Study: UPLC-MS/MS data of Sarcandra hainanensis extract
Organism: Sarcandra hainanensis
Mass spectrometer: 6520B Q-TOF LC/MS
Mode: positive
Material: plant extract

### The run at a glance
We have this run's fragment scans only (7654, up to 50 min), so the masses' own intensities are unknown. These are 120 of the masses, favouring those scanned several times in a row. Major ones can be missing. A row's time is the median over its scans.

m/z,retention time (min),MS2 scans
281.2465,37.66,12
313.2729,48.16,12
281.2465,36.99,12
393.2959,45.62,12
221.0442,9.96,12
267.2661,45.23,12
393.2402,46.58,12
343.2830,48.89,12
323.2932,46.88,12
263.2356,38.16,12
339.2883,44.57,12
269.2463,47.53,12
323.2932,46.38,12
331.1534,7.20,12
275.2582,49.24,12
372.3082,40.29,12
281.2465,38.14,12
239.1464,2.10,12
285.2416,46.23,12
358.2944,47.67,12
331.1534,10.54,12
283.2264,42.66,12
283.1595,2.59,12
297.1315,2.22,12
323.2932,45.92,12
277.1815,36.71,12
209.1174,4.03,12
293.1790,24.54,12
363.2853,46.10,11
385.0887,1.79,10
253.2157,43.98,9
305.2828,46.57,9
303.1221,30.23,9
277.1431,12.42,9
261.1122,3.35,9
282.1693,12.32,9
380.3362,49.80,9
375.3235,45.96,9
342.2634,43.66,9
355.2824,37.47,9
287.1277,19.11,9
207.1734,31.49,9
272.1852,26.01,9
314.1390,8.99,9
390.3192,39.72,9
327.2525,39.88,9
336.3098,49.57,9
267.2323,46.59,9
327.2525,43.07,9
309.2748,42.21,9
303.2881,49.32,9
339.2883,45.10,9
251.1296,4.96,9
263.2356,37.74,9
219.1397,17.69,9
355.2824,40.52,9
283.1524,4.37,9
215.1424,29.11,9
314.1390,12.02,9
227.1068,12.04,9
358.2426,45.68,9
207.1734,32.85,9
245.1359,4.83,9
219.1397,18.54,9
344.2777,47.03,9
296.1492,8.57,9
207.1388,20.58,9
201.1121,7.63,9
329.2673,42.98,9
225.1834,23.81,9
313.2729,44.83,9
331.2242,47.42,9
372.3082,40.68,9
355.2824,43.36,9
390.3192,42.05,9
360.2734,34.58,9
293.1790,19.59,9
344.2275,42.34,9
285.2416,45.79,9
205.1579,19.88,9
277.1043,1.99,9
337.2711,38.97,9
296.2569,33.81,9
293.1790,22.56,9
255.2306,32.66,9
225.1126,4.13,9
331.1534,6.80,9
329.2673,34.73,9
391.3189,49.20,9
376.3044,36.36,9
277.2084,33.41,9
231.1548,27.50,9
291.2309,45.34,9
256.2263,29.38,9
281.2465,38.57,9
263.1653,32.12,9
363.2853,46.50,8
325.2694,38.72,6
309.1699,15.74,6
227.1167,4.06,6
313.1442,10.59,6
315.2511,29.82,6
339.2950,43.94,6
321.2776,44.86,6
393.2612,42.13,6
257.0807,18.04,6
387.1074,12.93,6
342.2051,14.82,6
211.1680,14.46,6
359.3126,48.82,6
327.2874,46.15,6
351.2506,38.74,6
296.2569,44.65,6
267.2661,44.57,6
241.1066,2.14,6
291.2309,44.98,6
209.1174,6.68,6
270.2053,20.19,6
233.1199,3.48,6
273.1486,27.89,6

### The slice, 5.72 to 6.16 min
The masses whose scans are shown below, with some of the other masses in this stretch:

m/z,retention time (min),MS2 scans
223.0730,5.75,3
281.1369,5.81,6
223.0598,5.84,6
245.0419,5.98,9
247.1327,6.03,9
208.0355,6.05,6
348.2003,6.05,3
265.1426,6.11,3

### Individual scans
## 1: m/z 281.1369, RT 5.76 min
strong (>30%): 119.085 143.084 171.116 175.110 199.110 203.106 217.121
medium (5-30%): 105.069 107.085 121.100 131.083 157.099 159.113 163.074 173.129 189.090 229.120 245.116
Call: Composition C15H21O5+; not identified further. Confidence 1.00.

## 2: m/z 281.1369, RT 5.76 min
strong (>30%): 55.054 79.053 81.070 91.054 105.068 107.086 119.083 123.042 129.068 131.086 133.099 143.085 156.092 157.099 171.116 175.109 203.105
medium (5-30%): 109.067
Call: Neutral losses: C6H10O5 to 119.083. Ion C15H21O5+, likely [M+H]+ of C15H20O5; structure open. Confidence 0.91. Likely class: Prenol lipids. A better scan would help confirm this.
Ranked candidates for C15H20O5 [M+H]+: 0.32 Artemisitene, C=C1C(=O)OC2OC3(C)CCC4C(C)CCC1C24OO3 | 0.68 other

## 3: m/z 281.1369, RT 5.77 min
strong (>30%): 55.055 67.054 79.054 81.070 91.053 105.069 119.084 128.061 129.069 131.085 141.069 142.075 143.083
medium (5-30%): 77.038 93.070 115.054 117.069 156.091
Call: Ion C15H21O5+, likely [M+H]+ of C15H20O5; structure open. Confidence 0.97. Likely class: Prenol lipids.
Ranked candidates for C15H20O5 [M+H]+: 0.18 Artemisitene, C=C1C(=O)OC2OC3(C)CCC4C(C)CCC1C24OO3 | 0.82 other

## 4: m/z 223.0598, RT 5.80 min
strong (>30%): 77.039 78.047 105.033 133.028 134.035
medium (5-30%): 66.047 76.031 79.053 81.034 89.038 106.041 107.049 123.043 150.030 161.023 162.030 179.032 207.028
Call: Putatively Isofraxidin (C11H10O5, [M+H]+): COc1cc2ccc(=O)oc2c(OC)c1O Could also be Fraxidin (COc1cc2ccc(=O)oc2c(O)c1OC).

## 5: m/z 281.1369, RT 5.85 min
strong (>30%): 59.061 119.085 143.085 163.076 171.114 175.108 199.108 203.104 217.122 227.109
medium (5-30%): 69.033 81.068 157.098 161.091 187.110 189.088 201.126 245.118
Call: Neutral losses: 2 H2O to 245.118, CH2O2 + H2O to 217.122, C6H10O5 to 119.085. Ion C15H21O5+, likely [M+H]+ of C15H20O5; structure open. Confidence 0.81.

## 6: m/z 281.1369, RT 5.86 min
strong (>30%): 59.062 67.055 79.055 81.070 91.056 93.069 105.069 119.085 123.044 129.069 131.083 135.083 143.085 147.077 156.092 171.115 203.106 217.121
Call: Ion C15H21O5+, likely [M+H]+ of C15H20O5; structure open. Confidence 0.93.
Ranked candidates for C15H20O5 [M+H]+: 0.14 CC1=C2CCC(C)C3CCC4(C)OOC23C(OC1=O)O4 | 0.86 other

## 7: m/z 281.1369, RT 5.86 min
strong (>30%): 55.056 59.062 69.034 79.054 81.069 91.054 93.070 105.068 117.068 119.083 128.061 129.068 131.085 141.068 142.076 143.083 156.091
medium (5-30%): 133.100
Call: Ion C15H21O5+, likely [M+H]+ of C15H20O5; structure open. Confidence 0.97. Likely class: Prenol lipids.
Ranked candidates for C15H20O5 [M+H]+: 0.18 Artemisitene, C=C1C(=O)OC2OC3(C)CCC4C(C)CCC1C24OO3 | 0.82 other

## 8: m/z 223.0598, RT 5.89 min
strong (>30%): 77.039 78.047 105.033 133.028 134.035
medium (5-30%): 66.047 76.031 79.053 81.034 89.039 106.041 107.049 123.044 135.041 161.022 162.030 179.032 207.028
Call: Isofraxidin, C11H10O5, [M+H]+, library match (level 2). SMILES COc1cc2ccc(=O)oc2c(OC)c1O Alternative with the same formula: Fraxidin (COc1cc2ccc(=O)oc2c(O)c1OC).

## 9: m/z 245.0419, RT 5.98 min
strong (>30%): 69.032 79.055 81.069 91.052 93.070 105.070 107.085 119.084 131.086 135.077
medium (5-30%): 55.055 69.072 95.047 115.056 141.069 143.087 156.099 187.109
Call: Small ions: 141.069 C11H9+, 105.070 C8H9+, 93.070 C7H9+, 79.055 C6H7+, 55.055 C4H7+. No confident formula. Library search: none.

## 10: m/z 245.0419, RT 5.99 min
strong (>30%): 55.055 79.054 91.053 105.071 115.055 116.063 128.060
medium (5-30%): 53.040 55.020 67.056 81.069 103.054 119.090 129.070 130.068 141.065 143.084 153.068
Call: Small ions: 103.054 C8H7+, 79.054 C6H7+, 55.055 C4H7+. Candidate ion formulas, none certain: C14H13S2+ 0.10. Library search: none.

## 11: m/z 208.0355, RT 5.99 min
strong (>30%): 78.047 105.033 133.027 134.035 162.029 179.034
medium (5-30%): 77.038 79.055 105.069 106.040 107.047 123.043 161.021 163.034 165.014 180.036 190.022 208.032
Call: Neutral losses: CH2O2 to 162.029, C2H2O3 to 134.035. Candidate ion formulas, none certain: C6H11NO5P+ 0.65; C8H6N3O4+ 0.21. Top candidate: [M+H]+ of C6H10NO5P. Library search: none.

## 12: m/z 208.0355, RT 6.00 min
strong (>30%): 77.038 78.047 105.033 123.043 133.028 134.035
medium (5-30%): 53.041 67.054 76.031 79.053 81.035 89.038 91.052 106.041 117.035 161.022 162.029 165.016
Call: Neutral losses: CH2O2 to 162.029, C2H2O3 to 134.035. Small ions: 89.038 C7H5+, 77.038 C6H5+. Candidate ion formulas, none certain: C8H6N3O4+ 0.35. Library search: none.

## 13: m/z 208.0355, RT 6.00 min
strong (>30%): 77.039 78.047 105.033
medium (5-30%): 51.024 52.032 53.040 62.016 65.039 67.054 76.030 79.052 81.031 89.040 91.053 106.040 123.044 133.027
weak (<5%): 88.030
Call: Small ions: 77.039 C6H5+, 67.054 C5H7+, 65.039 C5H5+, 51.024 C4H3+. Candidate ion formulas, none certain: C6H11NO5P+ 0.24; C8H6N3O4+ 0.08. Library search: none.

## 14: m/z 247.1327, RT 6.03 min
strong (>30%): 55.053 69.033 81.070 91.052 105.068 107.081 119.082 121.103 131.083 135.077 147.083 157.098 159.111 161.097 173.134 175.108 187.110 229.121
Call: Neutral losses: H2O to 229.121, C2H4O2 to 187.110, C2H2O3 to 173.134. Composition C15H19O3+; not identified further. Some main peaks are unassigned, so the spectrum may be mixed.

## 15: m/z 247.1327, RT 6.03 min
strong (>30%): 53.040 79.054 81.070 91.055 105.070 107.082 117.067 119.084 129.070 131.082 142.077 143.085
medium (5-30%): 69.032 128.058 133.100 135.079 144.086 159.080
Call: Ion C15H19O3+, likely [M+H]+ of C15H18O3; structure open. Confidence 0.82.

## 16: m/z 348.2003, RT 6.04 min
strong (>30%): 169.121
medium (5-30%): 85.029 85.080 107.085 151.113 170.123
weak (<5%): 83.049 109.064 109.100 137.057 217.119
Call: Ion C16H30NO7+, likely [M+NH4]+ of C16H26O7; structure open. Confidence 0.96.

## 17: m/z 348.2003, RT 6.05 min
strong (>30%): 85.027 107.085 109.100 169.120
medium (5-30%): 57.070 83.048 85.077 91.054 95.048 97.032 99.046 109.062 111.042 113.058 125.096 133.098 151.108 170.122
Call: Ion C16H30NO7+, likely [M+NH4]+ of C16H26O7; structure open. Confidence 0.95.

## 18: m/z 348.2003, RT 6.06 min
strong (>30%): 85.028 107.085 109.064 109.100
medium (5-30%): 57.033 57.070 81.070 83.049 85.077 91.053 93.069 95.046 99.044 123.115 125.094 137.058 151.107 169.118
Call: Ion formula probably C16H30NO7+. Confidence 0.54.
Ranked candidates for C16H26O7 [M+NH4]+: 0.15 Iridodial glucoside, CC1=COC(OC2OC(CO)C(O)C(O)C2O)C2C(C)CCC12 | 0.08 Schizonepetoside A, CC(=COC1OC(CO)C(O)C(O)C1O)C1CCC(C)CC1=O | 0.05 CC12CCC(C1)C(C)(COC1OC(CO)C(O)C(O)C1O)C2=O | 0.72 other

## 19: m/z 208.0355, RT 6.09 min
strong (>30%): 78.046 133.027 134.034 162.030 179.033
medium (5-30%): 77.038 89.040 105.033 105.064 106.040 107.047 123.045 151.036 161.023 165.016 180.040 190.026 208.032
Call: Neutral losses: H2O to 190.026, CH2O2 to 162.030, C2H2O3 to 134.034. Candidate ion formulas, none certain: C6H11NO5P+ 0.61; C8H6N3O4+ 0.20. Top candidate: [M+H]+ of C6H10NO5P. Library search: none.

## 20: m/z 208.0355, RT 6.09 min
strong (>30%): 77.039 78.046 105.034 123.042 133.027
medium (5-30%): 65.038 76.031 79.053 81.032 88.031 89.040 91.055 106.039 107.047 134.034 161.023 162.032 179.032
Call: Small ions: 77.039 C6H5+. Candidate ion formulas, none certain: C6H8F2N3OS+ 0.63; C6H11NO5P+ 0.17; C8H6N3O4+ 0.13. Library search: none.

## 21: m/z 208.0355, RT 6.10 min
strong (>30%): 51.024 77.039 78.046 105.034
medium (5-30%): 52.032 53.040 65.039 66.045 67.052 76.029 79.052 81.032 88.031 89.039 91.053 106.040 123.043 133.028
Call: Small ions: 77.039 C6H5+, 65.039 C5H5+, 53.040 C4H5+, 51.024 C4H3+. Candidate ion formulas, none certain: C6H8F2N3OS+ 0.60; C6H11NO5P+ 0.29. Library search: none.

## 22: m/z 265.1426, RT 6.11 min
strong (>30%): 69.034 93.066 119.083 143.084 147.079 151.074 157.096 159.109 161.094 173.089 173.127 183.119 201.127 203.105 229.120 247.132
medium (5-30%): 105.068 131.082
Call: Composition C15H21O4+; not identified further. Confidence 1.00.

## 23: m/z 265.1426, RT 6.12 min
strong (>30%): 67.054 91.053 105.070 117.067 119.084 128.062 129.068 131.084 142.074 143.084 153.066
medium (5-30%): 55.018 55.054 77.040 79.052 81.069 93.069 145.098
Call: Composition C15H21O4+; not identified further. Confidence 1.00. Likely class: Prenol lipids.

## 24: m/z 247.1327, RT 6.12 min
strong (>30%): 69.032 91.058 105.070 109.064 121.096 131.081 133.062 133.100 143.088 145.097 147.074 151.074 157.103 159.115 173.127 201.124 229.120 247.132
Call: Composition C15H19O3+; not identified further. Some main peaks are unassigned, so the spectrum may be mixed.

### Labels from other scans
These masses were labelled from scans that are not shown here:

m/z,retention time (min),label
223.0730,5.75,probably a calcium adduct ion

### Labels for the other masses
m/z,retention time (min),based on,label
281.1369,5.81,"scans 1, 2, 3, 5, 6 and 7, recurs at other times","probably C15H20O5 [M+H]+ (perhaps background, or a peak's tail)"
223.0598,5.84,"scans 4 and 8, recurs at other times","putatively Isofraxidin or an isomer, C11H10O5 [M+H]+ (perhaps background, or a peak's tail)"
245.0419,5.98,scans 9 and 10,unknown
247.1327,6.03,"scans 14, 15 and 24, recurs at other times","probably C15H18O3 [M+H]+ (perhaps background, or a peak's tail)"
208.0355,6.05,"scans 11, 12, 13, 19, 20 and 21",unknown
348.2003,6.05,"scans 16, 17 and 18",probably C16H26O7 [M+NH4]+
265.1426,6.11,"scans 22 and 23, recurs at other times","C15H21O4+ (perhaps background, or a peak's tail)"